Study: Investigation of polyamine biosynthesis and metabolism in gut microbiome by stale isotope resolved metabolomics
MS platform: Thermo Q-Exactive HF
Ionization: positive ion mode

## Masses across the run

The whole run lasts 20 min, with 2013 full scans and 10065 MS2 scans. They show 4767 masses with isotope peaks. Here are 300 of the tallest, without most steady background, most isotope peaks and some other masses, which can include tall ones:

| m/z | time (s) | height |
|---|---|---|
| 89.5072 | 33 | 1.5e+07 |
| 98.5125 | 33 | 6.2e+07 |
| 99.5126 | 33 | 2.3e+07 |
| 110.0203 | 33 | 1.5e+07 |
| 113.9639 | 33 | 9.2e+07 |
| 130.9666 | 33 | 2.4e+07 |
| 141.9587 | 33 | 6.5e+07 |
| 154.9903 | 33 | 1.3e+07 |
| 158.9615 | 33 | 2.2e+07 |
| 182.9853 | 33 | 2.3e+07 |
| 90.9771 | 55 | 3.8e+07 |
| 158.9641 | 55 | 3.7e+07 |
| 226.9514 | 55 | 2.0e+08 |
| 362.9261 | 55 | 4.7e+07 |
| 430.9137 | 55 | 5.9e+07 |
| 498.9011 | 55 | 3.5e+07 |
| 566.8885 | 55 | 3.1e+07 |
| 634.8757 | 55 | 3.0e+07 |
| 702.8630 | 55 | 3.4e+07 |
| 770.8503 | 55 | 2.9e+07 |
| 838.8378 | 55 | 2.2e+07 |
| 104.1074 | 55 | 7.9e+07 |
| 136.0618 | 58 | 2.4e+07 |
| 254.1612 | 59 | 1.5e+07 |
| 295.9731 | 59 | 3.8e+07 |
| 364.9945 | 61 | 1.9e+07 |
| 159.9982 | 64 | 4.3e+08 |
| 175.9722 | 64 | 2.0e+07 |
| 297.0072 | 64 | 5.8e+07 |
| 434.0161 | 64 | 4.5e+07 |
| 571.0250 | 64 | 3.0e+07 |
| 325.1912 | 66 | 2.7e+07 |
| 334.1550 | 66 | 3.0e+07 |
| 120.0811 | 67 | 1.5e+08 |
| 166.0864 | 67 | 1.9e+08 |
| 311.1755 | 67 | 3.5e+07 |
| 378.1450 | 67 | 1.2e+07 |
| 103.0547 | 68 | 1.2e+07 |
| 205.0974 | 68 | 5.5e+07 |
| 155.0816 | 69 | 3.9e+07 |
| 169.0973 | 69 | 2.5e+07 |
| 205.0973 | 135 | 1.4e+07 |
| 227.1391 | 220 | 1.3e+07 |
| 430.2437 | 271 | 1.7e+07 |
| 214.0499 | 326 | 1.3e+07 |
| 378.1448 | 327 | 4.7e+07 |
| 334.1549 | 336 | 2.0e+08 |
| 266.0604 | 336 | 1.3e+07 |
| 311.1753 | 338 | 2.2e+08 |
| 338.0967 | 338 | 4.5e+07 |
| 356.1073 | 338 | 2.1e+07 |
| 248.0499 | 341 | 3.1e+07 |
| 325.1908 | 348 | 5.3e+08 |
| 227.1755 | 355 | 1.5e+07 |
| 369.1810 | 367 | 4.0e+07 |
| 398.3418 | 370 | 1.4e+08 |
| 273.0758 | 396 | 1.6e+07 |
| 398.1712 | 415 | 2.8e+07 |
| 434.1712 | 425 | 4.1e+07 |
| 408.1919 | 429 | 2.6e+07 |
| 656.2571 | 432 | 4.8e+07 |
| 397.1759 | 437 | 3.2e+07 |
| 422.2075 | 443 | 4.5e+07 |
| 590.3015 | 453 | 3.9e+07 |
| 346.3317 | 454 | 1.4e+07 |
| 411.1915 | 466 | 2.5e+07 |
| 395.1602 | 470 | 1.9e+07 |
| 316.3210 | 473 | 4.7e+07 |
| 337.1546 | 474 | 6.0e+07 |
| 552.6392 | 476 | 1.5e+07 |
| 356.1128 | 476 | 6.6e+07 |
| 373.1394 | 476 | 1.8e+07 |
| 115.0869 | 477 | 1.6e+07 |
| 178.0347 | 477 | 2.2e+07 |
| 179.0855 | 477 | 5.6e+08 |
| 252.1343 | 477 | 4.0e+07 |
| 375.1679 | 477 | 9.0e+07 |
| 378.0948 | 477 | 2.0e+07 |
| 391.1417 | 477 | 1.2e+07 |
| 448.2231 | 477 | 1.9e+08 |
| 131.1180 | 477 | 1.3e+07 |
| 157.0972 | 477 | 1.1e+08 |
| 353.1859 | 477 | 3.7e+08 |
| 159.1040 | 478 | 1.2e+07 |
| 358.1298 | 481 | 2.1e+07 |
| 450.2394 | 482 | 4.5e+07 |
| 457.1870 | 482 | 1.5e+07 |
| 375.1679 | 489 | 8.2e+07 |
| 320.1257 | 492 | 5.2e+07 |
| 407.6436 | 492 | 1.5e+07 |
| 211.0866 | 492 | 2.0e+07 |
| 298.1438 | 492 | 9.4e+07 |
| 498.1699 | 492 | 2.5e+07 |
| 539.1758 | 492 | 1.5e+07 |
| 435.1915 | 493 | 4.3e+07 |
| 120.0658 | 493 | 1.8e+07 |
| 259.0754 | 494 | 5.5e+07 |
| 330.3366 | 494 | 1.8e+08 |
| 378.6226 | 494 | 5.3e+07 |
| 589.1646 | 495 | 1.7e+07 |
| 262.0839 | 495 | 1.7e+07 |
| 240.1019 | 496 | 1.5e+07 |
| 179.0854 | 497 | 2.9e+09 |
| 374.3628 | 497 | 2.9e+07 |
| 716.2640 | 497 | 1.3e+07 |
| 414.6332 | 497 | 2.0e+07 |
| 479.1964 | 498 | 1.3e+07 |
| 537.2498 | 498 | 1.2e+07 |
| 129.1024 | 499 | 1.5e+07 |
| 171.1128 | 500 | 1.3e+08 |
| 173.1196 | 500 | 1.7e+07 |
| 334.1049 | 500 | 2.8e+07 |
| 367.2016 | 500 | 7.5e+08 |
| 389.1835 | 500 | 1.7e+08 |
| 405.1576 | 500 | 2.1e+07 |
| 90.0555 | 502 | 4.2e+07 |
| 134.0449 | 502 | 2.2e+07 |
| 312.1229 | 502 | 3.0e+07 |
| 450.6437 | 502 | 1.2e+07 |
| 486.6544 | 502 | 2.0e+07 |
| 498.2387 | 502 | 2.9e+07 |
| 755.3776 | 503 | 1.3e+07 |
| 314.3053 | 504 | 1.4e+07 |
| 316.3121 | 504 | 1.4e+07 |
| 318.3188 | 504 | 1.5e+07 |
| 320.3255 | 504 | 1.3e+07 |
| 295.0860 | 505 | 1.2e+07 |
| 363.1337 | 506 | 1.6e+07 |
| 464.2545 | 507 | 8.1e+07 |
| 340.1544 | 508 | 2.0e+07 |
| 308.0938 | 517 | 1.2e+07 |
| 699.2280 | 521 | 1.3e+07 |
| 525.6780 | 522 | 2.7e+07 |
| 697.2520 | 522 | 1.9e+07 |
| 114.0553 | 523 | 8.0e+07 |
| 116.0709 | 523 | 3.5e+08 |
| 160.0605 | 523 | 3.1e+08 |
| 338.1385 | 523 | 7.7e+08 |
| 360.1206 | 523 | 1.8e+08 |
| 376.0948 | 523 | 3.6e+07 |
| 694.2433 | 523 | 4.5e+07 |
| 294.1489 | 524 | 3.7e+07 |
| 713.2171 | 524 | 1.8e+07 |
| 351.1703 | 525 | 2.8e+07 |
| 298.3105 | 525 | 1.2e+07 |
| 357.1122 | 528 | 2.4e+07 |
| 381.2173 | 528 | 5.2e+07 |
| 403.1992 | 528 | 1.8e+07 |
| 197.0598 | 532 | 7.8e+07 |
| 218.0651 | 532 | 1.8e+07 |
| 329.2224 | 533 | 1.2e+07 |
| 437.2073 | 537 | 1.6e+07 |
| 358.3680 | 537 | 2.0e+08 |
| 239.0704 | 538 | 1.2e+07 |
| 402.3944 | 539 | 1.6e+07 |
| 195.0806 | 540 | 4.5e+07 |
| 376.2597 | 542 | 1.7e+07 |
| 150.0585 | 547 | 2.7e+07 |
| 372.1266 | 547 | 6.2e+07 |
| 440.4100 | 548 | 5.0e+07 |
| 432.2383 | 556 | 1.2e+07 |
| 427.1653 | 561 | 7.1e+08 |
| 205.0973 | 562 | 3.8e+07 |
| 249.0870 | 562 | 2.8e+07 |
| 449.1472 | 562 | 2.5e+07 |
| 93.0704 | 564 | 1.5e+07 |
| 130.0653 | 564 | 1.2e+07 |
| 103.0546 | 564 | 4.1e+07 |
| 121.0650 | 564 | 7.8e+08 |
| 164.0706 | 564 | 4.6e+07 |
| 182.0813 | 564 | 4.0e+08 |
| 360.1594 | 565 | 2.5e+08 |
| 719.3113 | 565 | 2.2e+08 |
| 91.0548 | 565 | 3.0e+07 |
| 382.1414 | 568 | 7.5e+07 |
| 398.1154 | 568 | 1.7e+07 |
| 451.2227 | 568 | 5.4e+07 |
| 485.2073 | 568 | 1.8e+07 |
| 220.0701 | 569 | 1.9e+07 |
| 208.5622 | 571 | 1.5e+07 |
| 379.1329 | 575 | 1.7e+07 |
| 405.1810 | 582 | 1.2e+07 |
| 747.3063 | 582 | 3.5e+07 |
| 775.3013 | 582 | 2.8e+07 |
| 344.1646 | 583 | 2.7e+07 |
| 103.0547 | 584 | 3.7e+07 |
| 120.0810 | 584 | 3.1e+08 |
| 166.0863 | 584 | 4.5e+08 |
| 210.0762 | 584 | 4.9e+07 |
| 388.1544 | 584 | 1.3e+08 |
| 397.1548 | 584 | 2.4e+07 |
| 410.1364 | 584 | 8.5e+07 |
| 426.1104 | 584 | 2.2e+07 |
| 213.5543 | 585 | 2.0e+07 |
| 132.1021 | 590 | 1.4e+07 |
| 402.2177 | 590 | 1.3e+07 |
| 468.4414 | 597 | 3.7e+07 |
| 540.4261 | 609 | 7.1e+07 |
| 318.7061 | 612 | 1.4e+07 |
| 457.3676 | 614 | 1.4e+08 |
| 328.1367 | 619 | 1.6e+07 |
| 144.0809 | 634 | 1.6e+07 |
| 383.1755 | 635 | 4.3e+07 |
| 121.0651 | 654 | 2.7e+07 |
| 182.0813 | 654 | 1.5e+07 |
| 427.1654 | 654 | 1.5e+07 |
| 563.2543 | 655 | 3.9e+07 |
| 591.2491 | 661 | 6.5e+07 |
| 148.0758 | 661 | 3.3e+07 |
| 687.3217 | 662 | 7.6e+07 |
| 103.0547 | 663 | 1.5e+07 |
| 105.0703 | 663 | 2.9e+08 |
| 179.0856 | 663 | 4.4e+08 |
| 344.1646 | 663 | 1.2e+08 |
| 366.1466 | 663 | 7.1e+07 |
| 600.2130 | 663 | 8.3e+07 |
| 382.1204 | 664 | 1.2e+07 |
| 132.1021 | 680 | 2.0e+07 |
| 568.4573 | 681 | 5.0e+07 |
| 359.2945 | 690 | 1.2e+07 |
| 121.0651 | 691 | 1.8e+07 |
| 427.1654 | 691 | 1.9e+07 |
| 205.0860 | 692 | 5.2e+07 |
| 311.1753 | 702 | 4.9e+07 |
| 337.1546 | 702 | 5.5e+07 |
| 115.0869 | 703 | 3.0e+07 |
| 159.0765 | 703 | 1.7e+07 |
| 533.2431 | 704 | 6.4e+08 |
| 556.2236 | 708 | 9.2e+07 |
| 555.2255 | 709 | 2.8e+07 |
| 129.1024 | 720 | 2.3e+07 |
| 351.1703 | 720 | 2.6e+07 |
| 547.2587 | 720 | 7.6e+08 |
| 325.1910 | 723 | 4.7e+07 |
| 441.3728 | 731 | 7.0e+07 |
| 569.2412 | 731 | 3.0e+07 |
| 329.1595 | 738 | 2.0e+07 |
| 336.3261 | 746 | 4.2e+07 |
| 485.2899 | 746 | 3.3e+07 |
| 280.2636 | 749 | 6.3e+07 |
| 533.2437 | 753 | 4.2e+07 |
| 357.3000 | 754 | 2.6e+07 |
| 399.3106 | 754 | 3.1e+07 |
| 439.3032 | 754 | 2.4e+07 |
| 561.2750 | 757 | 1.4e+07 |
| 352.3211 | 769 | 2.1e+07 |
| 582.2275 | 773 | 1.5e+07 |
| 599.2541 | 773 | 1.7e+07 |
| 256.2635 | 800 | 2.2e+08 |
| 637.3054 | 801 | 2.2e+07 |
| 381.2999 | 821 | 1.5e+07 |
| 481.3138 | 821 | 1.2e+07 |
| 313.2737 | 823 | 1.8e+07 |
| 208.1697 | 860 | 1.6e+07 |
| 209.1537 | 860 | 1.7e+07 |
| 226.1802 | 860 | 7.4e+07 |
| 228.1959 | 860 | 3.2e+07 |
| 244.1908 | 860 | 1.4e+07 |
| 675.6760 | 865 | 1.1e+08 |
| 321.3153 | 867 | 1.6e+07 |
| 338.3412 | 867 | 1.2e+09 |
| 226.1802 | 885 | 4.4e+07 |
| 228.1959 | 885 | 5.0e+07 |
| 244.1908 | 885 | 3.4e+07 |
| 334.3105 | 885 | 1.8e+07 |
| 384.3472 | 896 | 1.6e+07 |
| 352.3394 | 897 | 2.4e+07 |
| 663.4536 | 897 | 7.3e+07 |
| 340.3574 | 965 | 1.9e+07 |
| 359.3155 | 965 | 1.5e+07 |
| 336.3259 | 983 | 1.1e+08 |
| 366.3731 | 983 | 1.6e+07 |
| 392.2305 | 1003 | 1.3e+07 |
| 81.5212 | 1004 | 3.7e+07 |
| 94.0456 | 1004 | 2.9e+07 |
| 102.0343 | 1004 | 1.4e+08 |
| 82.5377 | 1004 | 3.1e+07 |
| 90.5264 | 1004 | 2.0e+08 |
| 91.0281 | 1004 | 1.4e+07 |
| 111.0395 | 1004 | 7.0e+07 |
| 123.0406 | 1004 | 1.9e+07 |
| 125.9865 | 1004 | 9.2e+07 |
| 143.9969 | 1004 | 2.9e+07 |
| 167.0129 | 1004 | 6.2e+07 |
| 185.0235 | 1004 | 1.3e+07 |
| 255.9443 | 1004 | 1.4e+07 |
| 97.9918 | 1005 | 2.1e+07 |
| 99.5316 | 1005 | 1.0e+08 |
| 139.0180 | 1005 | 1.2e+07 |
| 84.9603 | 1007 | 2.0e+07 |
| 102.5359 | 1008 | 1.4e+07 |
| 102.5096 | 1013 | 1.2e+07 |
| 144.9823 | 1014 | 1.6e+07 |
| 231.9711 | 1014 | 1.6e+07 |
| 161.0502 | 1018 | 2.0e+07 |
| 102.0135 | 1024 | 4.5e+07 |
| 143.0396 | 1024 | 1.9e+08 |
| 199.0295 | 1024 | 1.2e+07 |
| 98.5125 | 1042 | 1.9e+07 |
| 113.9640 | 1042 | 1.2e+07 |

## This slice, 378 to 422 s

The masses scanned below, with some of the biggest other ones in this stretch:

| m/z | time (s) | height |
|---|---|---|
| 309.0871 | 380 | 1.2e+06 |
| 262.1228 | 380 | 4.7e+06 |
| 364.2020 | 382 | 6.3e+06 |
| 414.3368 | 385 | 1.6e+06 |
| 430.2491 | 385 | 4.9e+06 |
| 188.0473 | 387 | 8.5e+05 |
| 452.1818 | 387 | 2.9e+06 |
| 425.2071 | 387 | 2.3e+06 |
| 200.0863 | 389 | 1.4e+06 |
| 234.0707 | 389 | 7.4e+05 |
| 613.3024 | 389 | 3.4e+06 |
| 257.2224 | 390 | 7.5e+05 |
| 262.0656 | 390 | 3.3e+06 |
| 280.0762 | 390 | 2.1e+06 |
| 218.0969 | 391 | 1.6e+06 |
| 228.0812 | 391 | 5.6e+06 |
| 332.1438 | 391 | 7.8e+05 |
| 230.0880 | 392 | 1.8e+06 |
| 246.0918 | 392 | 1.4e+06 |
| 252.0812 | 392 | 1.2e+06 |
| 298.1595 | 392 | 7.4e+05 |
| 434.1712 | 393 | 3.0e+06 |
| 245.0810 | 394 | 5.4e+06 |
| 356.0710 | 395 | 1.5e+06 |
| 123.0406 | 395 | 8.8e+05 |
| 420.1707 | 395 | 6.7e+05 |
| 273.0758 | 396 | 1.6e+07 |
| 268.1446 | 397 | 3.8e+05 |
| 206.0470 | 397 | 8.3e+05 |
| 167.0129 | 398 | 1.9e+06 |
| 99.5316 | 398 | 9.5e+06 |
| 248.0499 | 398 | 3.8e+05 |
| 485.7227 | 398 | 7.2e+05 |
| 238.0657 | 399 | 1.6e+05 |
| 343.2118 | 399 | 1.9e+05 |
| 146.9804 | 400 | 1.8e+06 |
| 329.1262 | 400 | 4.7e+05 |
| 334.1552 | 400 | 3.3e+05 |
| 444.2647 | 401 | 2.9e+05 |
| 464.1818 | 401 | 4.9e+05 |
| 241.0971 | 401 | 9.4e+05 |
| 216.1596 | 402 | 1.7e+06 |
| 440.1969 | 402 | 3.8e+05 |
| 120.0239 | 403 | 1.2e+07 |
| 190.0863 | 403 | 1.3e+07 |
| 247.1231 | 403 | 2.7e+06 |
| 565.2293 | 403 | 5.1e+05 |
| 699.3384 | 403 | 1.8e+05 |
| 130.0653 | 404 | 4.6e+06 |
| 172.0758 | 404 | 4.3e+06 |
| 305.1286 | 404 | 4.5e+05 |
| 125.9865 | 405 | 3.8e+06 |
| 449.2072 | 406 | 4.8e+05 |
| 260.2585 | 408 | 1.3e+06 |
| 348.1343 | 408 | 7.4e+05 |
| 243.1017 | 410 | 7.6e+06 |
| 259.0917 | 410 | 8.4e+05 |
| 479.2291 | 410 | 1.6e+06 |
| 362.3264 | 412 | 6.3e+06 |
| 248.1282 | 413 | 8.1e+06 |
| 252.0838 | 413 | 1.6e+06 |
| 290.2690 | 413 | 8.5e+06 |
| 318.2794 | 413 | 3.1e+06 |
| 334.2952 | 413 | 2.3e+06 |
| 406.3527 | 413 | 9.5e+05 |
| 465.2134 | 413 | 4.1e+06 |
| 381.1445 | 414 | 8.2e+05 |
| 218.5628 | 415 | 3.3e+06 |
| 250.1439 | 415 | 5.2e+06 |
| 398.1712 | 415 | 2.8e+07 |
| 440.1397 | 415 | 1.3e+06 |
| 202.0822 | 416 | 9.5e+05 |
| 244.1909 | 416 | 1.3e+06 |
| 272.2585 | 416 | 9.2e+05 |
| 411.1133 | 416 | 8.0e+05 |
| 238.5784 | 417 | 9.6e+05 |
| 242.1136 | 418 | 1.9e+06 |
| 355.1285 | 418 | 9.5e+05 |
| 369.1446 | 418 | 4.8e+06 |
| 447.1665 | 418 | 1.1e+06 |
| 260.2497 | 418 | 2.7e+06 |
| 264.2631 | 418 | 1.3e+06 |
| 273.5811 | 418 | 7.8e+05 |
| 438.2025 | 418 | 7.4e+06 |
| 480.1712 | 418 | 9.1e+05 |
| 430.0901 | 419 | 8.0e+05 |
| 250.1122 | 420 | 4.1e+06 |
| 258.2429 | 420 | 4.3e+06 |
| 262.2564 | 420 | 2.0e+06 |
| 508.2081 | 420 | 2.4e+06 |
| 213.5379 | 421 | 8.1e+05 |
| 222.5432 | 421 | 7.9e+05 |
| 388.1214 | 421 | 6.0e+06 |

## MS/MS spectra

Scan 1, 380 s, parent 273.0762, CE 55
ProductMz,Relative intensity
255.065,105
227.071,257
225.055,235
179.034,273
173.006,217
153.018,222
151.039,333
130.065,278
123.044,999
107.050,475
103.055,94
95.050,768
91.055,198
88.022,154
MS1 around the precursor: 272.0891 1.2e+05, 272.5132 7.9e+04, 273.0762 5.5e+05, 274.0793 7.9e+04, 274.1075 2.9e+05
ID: Likely formula C15H12O5 ([M+H]+, ion C15H13O5+). Class: Isoflavonoids.
Peak assignments: m/z 91.055 C7H7+ loss of C8H6O5 | m/z 95.050 C6H7O+ loss of C9H6O4 | m/z 103.055 C8H7+ loss of C7H6O5 | m/z 107.050 C7H7O+ loss of C8H6O4 | m/z 123.044 C7H7O2+ loss of C8H6O3 | m/z 151.039 C8H7O3+ loss of C7H6O2 | m/z 153.018 C7H5O4+ loss of C8H8O | m/z 179.034 C9H7O4+ loss of C6H6O | m/z 225.055 C14H9O3+ loss of CH4O2 | m/z 227.071 C14H11O3+ loss of CH2O2
Structure candidates for C15H12O5 [M+H]+, most likely first: BIDD:ER0071, O=C1c2c(O)cc(O)cc2OCC1c1ccc(O)cc1 0.52 | 6-Hydroxydihydrodaidzein, O=C1c2cc(O)c(O)cc2OCC1c1ccc(O)cc1 0.18 | 8-Hydroxydihydrodaidzein, O=C1c2ccc(O)c(O)c2OCC1c1ccc(O)cc1 0.05 | 7,8-dihydroxy-3-(4-hydroxyphenyl)-3,4-dihydrochromen-2-one, O=C1Oc2c(ccc(O)c2O)CC1c1ccc(O)cc1 0.04 | not listed 0.21

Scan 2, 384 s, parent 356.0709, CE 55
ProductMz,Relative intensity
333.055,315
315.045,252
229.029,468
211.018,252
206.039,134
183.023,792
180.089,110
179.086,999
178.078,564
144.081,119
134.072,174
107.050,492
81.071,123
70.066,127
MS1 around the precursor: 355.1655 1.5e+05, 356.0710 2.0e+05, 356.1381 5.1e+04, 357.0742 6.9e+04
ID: By mass alone: 144.081 C10H10N+, 134.072 C7H8N3+, 107.050 C7H7O+, 81.071 C6H9+, 70.066 C4H8N+.

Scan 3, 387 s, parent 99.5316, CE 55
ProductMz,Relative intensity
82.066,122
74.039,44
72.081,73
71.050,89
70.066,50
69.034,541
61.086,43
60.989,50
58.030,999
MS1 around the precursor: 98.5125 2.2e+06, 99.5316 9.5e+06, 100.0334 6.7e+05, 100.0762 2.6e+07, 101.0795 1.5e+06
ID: No annotation. The spectrum may be mixed.

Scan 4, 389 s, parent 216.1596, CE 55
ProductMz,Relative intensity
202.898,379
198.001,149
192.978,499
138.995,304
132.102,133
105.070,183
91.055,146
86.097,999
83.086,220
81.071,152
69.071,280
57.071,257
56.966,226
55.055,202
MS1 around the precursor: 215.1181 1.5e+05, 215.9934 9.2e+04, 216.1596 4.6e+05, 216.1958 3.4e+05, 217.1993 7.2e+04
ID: Best ion formula, uncertain: C11H22NO3+.
Peak assignments: m/z 55.055 C4H7+ loss of C7H15NO3 | m/z 57.071 C4H9+ loss of C7H13NO3 | m/z 69.071 C5H9+ loss of C6H13NO3 | m/z 81.071 C6H9+ loss of C5H13NO3 | m/z 83.086 C6H11+ loss of C5H11NO3 | m/z 86.097 C5H12N+ loss of C6H10O3 | m/z 91.055 C7H7+ | m/z 105.070 C8H9+ | m/z 132.102 C6H14NO2+ loss of C5H8O

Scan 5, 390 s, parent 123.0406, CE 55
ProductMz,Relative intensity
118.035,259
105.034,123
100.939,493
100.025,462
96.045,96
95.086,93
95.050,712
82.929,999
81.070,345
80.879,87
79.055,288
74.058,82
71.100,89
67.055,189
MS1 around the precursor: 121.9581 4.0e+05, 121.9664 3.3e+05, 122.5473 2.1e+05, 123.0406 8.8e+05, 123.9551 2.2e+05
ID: Unassigned.

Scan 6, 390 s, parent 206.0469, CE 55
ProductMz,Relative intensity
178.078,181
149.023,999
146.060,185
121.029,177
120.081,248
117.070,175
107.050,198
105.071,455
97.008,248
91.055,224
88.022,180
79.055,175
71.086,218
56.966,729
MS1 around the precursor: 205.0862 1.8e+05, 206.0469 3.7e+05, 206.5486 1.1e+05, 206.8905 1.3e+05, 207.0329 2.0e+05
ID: By mass alone: 146.060 C9H8NO+, 117.070 C9H9+, 107.050 C7H7O+, 91.055 C7H7+, 79.055 C6H7+, 71.086 C5H11+. Possible markers: 91.055 (benzyl or tropylium).

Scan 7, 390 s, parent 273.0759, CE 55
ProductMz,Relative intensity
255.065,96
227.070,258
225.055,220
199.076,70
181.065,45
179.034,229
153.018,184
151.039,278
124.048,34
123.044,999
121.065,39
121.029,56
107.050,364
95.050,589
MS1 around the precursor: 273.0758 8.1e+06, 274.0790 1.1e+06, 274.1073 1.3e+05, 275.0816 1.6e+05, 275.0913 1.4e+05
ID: Tentatively BIDD:ER0071, O=C1c2c(O)cc(O)cc2OCC1c1ccc(O)cc1 (C15H12O5, [M+H]+). Class: Isoflavonoids.
Peak assignments: m/z 95.050 C6H7O+ loss of C9H6O4 | m/z 107.050 C7H7O+ loss of C8H6O4 | m/z 121.029 C7H5O2+ loss of C8H8O3 | m/z 123.044 C7H7O2+ loss of C8H6O3 | m/z 151.039 C8H7O3+ loss of C7H6O2 | m/z 153.018 C7H5O4+ loss of C8H8O | m/z 179.034 C9H7O4+ loss of C6H6O | m/z 181.065 C13H9O+ loss of C2H4O4 | m/z 199.076 C13H11O2+ loss of C2H2O3 | m/z 225.055 C14H9O3+ loss of CH4O2 | m/z 227.070 C14H11O3+ loss of CH2O2 | m/z 255.065 C15H11O4+ loss of H2O
Structure candidates for C15H12O5 [M+H]+, most likely first: BIDD:ER0071, O=C1c2c(O)cc(O)cc2OCC1c1ccc(O)cc1 0.51 | 6-Hydroxydihydrodaidzein, O=C1c2cc(O)c(O)cc2OCC1c1ccc(O)cc1 0.18 | 8-Hydroxydihydrodaidzein, O=C1c2ccc(O)c(O)c2OCC1c1ccc(O)cc1 0.05 | 7,8-dihydroxy-3-(4-hydroxyphenyl)-3,4-dihydrochromen-2-one, O=C1Oc2c(ccc(O)c2O)CC1c1ccc(O)cc1 0.04 | not listed 0.22

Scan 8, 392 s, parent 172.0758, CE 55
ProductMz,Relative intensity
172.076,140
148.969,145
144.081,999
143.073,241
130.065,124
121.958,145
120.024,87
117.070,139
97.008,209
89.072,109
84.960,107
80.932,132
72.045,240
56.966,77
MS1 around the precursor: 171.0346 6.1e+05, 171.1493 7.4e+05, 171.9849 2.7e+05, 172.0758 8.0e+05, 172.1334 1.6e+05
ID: Likely formula C11H9NO ([M+H]+, ion C11H10NO+). The spectrum may be mixed.
Peak assignments: m/z 72.045 C3H6NO+ loss of C8H4 | m/z 117.070 C9H9+ loss of C2HNO | m/z 130.065 C9H8N+ loss of C2H2O | m/z 143.073 C10H9N+• | m/z 144.081 C10H10N+ loss of CO | m/z 172.076 C11H10NO+ (precursor)

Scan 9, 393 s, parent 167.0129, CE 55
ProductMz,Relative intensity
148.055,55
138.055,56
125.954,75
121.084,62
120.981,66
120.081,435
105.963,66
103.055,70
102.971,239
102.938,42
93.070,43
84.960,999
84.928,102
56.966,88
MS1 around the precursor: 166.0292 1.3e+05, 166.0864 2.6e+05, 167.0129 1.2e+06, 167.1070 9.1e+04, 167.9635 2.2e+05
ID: Not annotated.

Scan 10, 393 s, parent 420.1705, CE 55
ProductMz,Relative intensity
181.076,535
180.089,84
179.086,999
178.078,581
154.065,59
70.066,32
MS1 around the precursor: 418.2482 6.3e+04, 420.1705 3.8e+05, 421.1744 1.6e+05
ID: Best ion formula, uncertain: C27H22N3O2+.
Peak assignments: m/z 154.065 C11H8N+ | m/z 178.078 C14H10+• | m/z 179.086 C14H11+ | m/z 181.076 C12H9N2+
Structure candidates for C27H21N3O2 [M+H]+, most likely first: N#Cc1ccc2[nH]cc(C=CCNC(=O)OCC3c4ccccc4-c4ccccc43)c2c1 0.12 | not listed 0.88

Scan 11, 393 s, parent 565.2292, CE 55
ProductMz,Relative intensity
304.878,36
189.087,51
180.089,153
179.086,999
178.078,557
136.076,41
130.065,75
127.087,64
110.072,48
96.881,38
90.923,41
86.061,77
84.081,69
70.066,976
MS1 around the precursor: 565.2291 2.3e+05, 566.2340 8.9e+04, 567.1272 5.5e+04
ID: Best ion formula, uncertain: C29H33N4O8+.
Peak assignments: m/z 70.066 C4H8N+ | m/z 84.081 C5H10N+ | m/z 86.061 C4H8NO+ | m/z 110.072 C5H8N3+ | m/z 127.087 C6H11N2O+ | m/z 130.065 C9H8N+ | m/z 136.076 C8H10NO+ | m/z 178.078 C14H10+• | m/z 179.086 C14H11+ | m/z 189.087 C7H13N2O4+

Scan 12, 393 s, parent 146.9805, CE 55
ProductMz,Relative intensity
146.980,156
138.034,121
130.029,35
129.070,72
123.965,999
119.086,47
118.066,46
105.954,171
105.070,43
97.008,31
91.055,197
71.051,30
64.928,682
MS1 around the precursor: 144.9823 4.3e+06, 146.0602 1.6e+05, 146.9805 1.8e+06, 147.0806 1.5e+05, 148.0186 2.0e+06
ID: Reads as inorganic or metal-containing ion.

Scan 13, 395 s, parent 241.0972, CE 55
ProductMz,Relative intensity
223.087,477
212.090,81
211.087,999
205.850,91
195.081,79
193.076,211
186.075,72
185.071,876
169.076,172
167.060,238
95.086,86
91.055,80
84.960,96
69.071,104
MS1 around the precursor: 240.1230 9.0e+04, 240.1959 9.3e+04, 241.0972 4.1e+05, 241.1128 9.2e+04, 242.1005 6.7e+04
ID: Likely formula C14H12N2O2 ([M+H]+, ion C14H13N2O2+).
Peak assignments: m/z 91.055 C7H7+ loss of C7H6N2O2 | m/z 167.060 C11H7N2+ loss of C3H6O2 | m/z 169.076 C11H9N2+ loss of C3H4O2 | m/z 185.071 C11H9N2O+ loss of C3H4O | m/z 193.076 C13H9N2+ loss of CH4O2 | m/z 211.087 C13H11N2O+ loss of CH2O | m/z 223.087 C14H11N2O+ loss of H2O
Structure candidates for C14H12N2O2 [M+H]+, most likely first: 3-hydroxy-1-(9H-pyrido[3,4-b]indol-1-yl)propan-1-one, O=C(CCO)c1nccc2c1[nH]c1ccccc12 (in silico) 0.18 | not listed 0.82

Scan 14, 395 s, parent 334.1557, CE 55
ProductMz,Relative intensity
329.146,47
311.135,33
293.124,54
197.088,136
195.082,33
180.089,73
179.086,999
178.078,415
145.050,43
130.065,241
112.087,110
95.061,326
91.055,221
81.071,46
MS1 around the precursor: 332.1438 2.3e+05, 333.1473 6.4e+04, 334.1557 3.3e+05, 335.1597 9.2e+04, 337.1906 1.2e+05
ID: Best ion formula, uncertain: C20H20N3O2+.
Peak assignments: m/z 81.071 C6H9+ | m/z 91.055 C7H7+ | m/z 95.061 C5H7N2+ | m/z 112.087 C5H10N3+ | m/z 130.065 C9H8N+ | m/z 178.078 C14H10+• | m/z 179.086 C14H11+ loss of C6H9N3O2
Structure candidates for C20H19N3O2 [M+H]+, most likely first: O=C(NCCc1cnc[nH]1)OCC1c2ccccc2-c2ccccc21 0.45 | not listed 0.55

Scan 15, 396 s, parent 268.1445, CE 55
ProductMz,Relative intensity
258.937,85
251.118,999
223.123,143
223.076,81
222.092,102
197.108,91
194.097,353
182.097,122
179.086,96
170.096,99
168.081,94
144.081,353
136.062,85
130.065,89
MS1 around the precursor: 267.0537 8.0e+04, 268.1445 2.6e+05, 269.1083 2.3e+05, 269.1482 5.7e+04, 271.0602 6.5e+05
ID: Likely formula C16H17N3O ([M+H]+, ion C16H18N3O+).
Peak assignments: m/z 130.065 C9H8N+ loss of C7H10N2O | m/z 144.081 C10H10N+ loss of C6H8N2O | m/z 168.081 C12H10N+ loss of C4H8N2O | m/z 170.096 C12H12N+ loss of C4H6N2O | m/z 179.086 C14H11+ loss of C2H7N3O | m/z 182.097 C13H12N+ loss of C3H6N2O | m/z 194.097 C14H12N+ loss of C2H6N2O | m/z 197.108 C13H13N2+ loss of C3H5NO | m/z 222.092 C15H12NO+ loss of CH6N2 | m/z 223.123 C15H15N2+ loss of CH3NO | m/z 251.118 C16H15N2O+ loss of NH3
Structure candidates for C16H17N3O [M+H]+, most likely first: NC(=O)C1=CN2CCc3c([nH]c4ccccc34)C2CC1 (in silico) 0.05 | CN1CC(C(N)=O)=CC2c3cccc4[nH]cc(c34)CC21 0.05 | not listed 0.90

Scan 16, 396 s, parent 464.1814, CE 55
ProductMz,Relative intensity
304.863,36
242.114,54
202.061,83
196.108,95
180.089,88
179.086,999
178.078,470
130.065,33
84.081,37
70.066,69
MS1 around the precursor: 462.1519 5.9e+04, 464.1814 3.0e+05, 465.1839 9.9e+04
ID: Best ion formula, uncertain: C25H26N3O6+.
Peak assignments: m/z 70.066 C4H8N+ | m/z 178.078 C14H10+• | m/z 179.086 C14H11+ | m/z 196.108 C9H14N3O2+ | m/z 202.061 C10H8N3O2+ | m/z 242.114 C10H16N3O4+

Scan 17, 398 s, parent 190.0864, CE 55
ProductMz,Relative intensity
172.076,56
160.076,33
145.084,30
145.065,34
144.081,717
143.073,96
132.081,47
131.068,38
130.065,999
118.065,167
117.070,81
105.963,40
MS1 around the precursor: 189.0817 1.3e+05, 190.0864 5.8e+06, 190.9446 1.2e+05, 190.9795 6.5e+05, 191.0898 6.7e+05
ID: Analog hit: 2-hydroxy-3-(1H-indol-3-yl)butanoic acid | CC(c1c[nH]c2ccccc12)C(O)C(=O)O | [M+H]+ | delta -30.0106 | -CH2O. Ion C11H12NO2+, neutral C11H11NO2. The formula is firmer than the structure.
Peak assignments: m/z 118.065 C8H8N+ loss of C3H4O2 | m/z 130.065 C9H8N+ loss of C2H4O2 | m/z 132.081 C9H10N+ loss of C2H2O2 | m/z 144.081 C10H10N+ loss of CH2O2 | m/z 160.076 C10H10NO+ loss of CH2O | m/z 172.076 C11H10NO+ loss of H2O

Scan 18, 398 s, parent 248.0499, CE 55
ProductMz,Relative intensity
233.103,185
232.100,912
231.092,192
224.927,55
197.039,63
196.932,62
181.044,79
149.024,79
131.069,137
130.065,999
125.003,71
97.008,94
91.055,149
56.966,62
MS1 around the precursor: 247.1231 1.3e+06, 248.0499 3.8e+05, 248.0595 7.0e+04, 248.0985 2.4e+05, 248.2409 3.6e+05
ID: By mass alone: 130.065 C9H8N+, 91.055 C7H7+. Possible markers: 130.065 (indole methylene). The spectrum may be mixed.

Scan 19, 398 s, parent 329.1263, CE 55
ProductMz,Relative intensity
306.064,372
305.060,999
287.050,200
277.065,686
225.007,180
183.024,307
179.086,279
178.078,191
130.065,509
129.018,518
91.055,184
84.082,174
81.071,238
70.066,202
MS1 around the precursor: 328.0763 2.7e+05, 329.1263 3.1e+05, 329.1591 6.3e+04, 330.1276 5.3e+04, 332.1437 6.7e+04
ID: By mass alone: 130.065 C9H8N+, 129.018 C5H5O4+, 91.055 C7H7+, 84.082 C5H10N+, 81.071 C6H9+, 70.066 C4H8N+. Possible markers: 130.065 (indole methylene), 91.055 (benzyl or tropylium), 84.082 (lysine or pipecolate immonium).

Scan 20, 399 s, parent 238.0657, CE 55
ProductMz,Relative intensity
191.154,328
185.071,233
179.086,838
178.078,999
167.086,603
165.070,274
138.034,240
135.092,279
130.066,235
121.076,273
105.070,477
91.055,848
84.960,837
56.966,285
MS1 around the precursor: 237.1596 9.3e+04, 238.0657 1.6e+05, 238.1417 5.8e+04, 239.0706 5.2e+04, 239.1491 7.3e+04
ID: By mass alone: 135.092 C8H11N2+, 130.066 C9H8N+, 121.076 C7H9N2+, 105.070 C8H9+, 91.055 C7H7+. Possible markers: 130.066 (indole methylene), 91.055 (benzyl or tropylium).

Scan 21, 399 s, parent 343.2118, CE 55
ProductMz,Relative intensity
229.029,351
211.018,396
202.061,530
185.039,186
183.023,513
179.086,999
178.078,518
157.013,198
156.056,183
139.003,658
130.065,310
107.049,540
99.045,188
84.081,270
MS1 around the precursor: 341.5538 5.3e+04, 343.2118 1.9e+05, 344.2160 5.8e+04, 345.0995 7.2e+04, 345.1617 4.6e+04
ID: By mass alone: 130.065 C9H8N+, 107.049 C7H7O+, 99.045 C5H7O2+, 84.081 C5H10N+. Possible markers: 130.065 (indole methylene), 84.081 (lysine or pipecolate immonium).

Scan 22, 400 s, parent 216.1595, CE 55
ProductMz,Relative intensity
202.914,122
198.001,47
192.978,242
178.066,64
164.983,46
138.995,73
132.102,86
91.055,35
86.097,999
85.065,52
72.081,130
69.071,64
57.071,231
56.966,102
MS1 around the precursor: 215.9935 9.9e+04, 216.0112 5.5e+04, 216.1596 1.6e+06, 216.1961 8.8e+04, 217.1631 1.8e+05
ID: Likely formula C11H21NO3 ([M+H]+, ion C11H22NO3+). Class: Carboxylic acids and derivatives.
Peak assignments: m/z 57.071 C4H9+ loss of C7H13NO3 | m/z 69.071 C5H9+ loss of C6H13NO3 | m/z 72.081 C4H10N+ loss of C7H12O3 | m/z 85.065 C5H9O+ loss of C6H13NO2 | m/z 86.097 C5H12N+ loss of C6H10O3 | m/z 132.102 C6H14NO2+ loss of C5H8O

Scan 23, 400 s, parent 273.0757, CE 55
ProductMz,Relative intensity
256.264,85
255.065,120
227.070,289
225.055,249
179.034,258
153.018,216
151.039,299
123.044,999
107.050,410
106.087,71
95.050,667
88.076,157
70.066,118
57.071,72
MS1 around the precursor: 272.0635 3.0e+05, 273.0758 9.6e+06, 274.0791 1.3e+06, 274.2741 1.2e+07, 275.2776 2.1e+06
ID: Losses from the precursor: H2O to 255.065, CH2O2 to 227.070. By mass alone: 151.039 C8H7O3+, 123.044 C7H7O2+, 107.050 C7H7O+, 106.087 C4H12NO2+, 95.050 C6H7O+, 88.076 C4H10NO+, 70.066 C4H8N+.

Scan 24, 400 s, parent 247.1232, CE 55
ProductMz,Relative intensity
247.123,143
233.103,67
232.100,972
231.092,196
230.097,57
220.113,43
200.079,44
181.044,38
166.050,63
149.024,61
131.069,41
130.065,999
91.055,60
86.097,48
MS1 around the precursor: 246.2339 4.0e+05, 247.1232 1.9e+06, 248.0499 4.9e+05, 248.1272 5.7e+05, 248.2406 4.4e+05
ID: Likely formula C17H14N2 ([M+H]+, ion C17H15N2+). Class: Indoles and derivatives.
Peak assignments: m/z 91.055 C7H7+ loss of C10H8N2 | m/z 130.065 C9H8N+ loss of C8H7N | m/z 220.113 C16H14N+ loss of HCN | m/z 230.097 C17H12N+ loss of NH3 | m/z 231.092 C16H11N2+ loss of CH4 | m/z 232.100 C16H12N2+• | m/z 247.123 C17H15N2+ (precursor)
Structure candidates for C17H14N2 [M+H]+, most likely first: 3-(1H-indol-3-yl)-2-methyl-1H-indole, Cc1[nH]c2ccccc2c1-c1c[nH]c2ccccc12 0.13 | 2-(1H-indol-2-yl)-3-methyl-1H-indole, Cc1c(-c2cc3ccccc3[nH]2)[nH]c2ccccc12 0.03 | 3-(1H-indol-3-yl)-7-methyl-1H-indole, Cc1cccc2c(-c3c[nH]c4ccccc34)c[nH]c12 0.03 | not listed 0.81

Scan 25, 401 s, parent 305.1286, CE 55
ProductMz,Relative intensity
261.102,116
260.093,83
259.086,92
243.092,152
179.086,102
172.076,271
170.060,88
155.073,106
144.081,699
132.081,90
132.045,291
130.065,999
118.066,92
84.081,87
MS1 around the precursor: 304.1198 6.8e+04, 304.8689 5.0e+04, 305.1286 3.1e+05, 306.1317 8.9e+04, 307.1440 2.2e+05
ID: Likely formula C19H16N2O2 ([M+H]+, ion C19H17N2O2+). Class: Indoles and derivatives.
Peak assignments: m/z 84.081 C5H10N+ | m/z 118.066 C8H8N+ loss of C11H9NO2 | m/z 130.065 C9H8N+ loss of C10H9NO2 | m/z 132.045 C8H6NO+ loss of C11H11NO | m/z 132.081 C9H10N+ loss of C10H7NO2 | m/z 144.081 C10H10N+ loss of C9H7NO2 | m/z 155.073 C11H9N+• | m/z 170.060 C11H8NO+ loss of C8H9NO | m/z 172.076 C11H10NO+ loss of C8H7NO | m/z 179.086 C14H11+ loss of C5H6N2O2 | m/z 243.092 C17H11N2+ loss of C2H6O2

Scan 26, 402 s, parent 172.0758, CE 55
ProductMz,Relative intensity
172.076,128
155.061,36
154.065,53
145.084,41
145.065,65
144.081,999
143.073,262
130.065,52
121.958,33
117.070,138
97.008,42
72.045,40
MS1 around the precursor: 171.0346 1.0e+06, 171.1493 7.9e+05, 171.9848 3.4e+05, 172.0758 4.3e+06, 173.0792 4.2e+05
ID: Comes out with scan 17, and the two masses fit one molecule, C11H11NO2, as [M+H]+ there and [M+H-H2O]+ here. The ion is then C11H10NO+.
Peak assignments: m/z 72.045 C3H6NO+ loss of C8H4 | m/z 117.070 C9H9+ loss of C2HNO | m/z 130.065 C9H8N+ loss of C2H2O | m/z 143.073 C10H9N+• | m/z 144.081 C10H10N+ loss of CO | m/z 145.065 C10H9O+ loss of HCN | m/z 154.065 C11H8N+ loss of H2O | m/z 172.076 C11H10NO+ (precursor)

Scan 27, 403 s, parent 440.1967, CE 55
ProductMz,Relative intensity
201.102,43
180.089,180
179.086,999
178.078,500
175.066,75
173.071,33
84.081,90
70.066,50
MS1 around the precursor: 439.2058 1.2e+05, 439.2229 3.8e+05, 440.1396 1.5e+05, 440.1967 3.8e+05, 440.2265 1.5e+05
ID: By mass alone: 84.081 C5H10N+, 70.066 C4H8N+.

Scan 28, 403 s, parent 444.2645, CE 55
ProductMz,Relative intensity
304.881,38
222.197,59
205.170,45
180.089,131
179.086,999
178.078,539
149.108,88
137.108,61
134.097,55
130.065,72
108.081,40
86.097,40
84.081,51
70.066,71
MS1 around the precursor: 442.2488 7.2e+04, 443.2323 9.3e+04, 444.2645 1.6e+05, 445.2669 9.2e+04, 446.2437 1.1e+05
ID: By mass alone: 149.108 C9H13N2+, 137.108 C8H13N2+, 134.097 C9H12N+, 130.065 C9H8N+, 84.081 C5H10N+.

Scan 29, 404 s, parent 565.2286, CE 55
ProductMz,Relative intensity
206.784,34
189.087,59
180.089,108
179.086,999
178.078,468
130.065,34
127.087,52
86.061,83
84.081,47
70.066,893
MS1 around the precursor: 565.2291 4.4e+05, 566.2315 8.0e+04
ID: Best ion formula, uncertain: C29H33N4O8+.
Peak assignments: m/z 70.066 C4H8N+ | m/z 84.081 C5H10N+ | m/z 86.061 C4H8NO+ | m/z 127.087 C6H11N2O+ | m/z 178.078 C14H10+• | m/z 179.086 C14H11+ | m/z 189.087 C7H13N2O4+

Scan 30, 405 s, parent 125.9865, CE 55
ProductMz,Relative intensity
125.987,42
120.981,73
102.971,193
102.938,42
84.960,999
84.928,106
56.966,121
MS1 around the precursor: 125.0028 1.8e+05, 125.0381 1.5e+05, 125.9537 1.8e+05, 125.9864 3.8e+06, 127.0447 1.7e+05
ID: Probably not a sample metabolite as such: calcium adduct ion, CaC3H4NO2+.

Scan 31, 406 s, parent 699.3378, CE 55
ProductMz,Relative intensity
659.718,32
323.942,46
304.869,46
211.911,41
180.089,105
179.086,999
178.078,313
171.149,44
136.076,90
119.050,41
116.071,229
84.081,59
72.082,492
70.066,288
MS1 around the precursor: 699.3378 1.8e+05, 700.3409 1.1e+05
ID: By mass alone: 136.076 C8H10NO+, 116.071 C5H10NO2+, 84.081 C5H10N+, 72.082 C4H10N+, 70.066 C4H8N+. Possible markers: 70.066 (proline immonium).

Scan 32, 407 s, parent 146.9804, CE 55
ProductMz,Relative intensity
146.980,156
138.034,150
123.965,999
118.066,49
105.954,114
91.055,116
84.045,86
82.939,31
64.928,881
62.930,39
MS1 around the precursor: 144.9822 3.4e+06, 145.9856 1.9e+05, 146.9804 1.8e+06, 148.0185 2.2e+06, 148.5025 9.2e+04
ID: Reads as inorganic or metal-containing ion.

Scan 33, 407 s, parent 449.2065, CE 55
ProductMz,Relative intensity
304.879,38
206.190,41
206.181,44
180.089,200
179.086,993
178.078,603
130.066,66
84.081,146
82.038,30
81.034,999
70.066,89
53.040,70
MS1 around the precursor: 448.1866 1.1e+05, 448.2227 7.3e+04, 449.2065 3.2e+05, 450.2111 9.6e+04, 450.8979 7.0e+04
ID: By mass alone: 130.066 C9H8N+, 84.081 C5H10N+, 81.034 C5H5O+.

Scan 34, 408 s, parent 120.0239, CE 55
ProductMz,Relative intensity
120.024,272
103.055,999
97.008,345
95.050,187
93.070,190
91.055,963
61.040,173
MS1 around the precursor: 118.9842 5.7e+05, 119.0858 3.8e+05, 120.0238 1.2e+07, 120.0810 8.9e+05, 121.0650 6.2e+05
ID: No annotation.

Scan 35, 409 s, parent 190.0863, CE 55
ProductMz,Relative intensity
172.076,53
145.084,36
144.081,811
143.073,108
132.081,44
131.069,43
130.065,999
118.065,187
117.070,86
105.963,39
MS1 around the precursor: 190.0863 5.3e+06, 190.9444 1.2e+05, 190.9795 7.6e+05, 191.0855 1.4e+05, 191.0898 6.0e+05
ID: Level 3: related to the [M+H]+ ion of 2-hydroxy-3-(1H-indol-3-yl)butanoic acid, CC(c1c[nH]c2ccccc12)C(O)C(=O)O, with -CH2O (-30.0106 Da). Ion C11H12NO2+, neutral C11H11NO2. The link is tentative.
Peak assignments: m/z 118.065 C8H8N+ loss of C3H4O2 | m/z 130.065 C9H8N+ loss of C2H4O2 | m/z 132.081 C9H10N+ loss of C2H2O2 | m/z 143.073 C10H9N+• | m/z 144.081 C10H10N+ loss of CH2O2 | m/z 172.076 C11H10NO+ loss of H2O

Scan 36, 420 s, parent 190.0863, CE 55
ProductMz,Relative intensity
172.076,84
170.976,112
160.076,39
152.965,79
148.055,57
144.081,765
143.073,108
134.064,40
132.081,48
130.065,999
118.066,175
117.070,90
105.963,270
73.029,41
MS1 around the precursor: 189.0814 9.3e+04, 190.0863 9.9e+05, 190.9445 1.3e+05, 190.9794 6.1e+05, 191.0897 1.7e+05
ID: Likely formula C11H11NO2 ([M+H]+, ion C11H12NO2+).
Peak assignments: m/z 73.029 C3H5O2+ loss of C8H7N | m/z 117.070 C9H9+ loss of C2H3NO2 | m/z 118.066 C8H8N+ loss of C3H4O2 | m/z 130.065 C9H8N+ loss of C2H4O2 | m/z 132.081 C9H10N+ loss of C2H2O2 | m/z 143.073 C10H9N+• | m/z 144.081 C10H10N+ loss of CH2O2 | m/z 172.076 C11H10NO+ loss of H2O
Structure candidates for C11H11NO2 [M+H]+, most likely first: 2-hydroxy-3-(1H-indol-3-yl)propanal, O=CC(O)Cc1c[nH]c2ccccc12 0.12 | not listed 0.88

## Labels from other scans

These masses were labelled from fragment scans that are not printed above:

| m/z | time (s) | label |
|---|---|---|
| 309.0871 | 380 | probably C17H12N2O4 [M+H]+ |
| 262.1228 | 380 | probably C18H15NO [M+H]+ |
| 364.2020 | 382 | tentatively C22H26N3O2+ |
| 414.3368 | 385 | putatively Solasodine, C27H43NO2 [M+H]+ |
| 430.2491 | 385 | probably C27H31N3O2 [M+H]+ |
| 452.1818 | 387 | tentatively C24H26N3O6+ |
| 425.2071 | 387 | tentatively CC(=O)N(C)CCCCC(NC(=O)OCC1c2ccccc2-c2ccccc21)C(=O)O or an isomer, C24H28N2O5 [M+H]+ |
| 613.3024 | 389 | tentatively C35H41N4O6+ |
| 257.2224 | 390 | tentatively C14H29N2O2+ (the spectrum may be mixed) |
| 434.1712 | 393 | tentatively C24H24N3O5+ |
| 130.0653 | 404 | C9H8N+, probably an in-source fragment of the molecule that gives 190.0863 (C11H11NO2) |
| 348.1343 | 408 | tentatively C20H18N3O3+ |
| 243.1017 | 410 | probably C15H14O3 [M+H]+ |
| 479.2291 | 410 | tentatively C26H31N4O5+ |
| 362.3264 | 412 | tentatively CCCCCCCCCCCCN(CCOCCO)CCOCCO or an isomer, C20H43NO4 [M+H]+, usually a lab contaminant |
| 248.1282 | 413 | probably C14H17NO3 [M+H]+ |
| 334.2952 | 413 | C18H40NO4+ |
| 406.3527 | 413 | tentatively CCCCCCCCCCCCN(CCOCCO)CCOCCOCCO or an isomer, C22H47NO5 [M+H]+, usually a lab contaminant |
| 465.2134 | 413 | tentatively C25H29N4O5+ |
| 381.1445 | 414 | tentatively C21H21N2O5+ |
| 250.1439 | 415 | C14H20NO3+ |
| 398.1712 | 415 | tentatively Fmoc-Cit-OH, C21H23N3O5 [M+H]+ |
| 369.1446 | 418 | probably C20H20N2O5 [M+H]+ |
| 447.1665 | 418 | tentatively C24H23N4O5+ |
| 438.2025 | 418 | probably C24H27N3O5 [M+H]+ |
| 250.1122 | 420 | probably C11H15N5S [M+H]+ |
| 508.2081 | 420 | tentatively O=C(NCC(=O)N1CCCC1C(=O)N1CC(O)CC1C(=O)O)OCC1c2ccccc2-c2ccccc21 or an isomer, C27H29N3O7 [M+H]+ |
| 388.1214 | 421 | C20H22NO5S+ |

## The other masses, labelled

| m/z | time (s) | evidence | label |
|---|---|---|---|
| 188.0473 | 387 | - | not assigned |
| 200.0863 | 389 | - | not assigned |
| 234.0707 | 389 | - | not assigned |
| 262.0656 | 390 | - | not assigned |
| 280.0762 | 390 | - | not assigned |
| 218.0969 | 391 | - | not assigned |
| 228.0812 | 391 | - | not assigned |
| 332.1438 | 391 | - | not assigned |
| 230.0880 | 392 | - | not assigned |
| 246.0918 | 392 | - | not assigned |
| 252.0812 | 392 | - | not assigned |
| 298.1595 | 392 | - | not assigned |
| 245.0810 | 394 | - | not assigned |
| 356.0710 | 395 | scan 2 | not assigned |
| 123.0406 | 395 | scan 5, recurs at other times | not assigned (perhaps background, or a peak's tail) |
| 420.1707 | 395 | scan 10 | tentatively C27H22N3O2+ |
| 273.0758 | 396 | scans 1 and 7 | tentatively BIDD:ER0071, C15H12O5 [M+H]+ |
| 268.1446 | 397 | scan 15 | probably C16H17N3O [M+H]+ |
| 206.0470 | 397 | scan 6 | not assigned |
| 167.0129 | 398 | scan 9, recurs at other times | not assigned (perhaps background, or a peak's tail) |
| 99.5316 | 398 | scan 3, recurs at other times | not assigned (perhaps background, or a peak's tail) |
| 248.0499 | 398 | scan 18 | not assigned |
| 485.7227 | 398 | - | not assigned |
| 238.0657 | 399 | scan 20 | not assigned |
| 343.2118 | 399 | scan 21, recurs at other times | not assigned (perhaps background, or a peak's tail) |
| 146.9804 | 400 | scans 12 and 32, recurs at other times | probably an inorganic or metal-containing ion (perhaps background, or a peak's tail) |
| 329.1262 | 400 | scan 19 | not assigned |
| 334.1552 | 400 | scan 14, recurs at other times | tentatively C20H20N3O2+ (perhaps background, or a peak's tail) |
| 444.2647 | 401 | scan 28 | not assigned |
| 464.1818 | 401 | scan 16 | tentatively C25H26N3O6+ |
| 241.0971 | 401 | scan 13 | probably C14H12N2O2 [M+H]+ |
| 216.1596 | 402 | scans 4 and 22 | probably C11H21NO3 [M+H]+ |
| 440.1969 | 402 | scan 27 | not assigned |
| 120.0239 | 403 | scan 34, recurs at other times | not assigned (perhaps background, or a peak's tail) |
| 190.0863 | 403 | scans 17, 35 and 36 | probably C11H11NO2 [M+H]+ |
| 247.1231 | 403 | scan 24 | probably C17H14N2 [M+H]+ |
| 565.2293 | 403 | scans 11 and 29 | tentatively C29H33N4O8+ |
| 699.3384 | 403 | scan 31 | not assigned |
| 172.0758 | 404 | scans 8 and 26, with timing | probably [M+H-H2O]+ of the molecule that gives 190.0863 (C11H11NO2) |
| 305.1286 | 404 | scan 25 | probably C19H16N2O2 [M+H]+ |
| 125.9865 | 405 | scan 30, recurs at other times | probably a calcium adduct ion (perhaps background, or a peak's tail) |
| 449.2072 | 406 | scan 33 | not assigned |
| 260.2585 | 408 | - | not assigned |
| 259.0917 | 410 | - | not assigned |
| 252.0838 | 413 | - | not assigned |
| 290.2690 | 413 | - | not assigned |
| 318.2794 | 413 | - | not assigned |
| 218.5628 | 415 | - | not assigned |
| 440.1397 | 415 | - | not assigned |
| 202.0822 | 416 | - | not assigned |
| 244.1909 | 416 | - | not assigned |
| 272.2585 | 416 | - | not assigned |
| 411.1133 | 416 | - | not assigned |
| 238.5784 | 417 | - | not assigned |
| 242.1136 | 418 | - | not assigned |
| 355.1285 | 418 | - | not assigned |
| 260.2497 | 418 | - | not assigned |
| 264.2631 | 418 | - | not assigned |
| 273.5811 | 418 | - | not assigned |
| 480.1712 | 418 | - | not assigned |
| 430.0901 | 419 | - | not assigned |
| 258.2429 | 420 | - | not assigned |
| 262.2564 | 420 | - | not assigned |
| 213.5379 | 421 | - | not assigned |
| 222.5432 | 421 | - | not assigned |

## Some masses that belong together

- At 403 s, 3 masses probably come from one molecule, C11H11NO2: 190.0863 [M+H]+, 172.0758 [M+H-H2O]+ and 130.0653 fragment.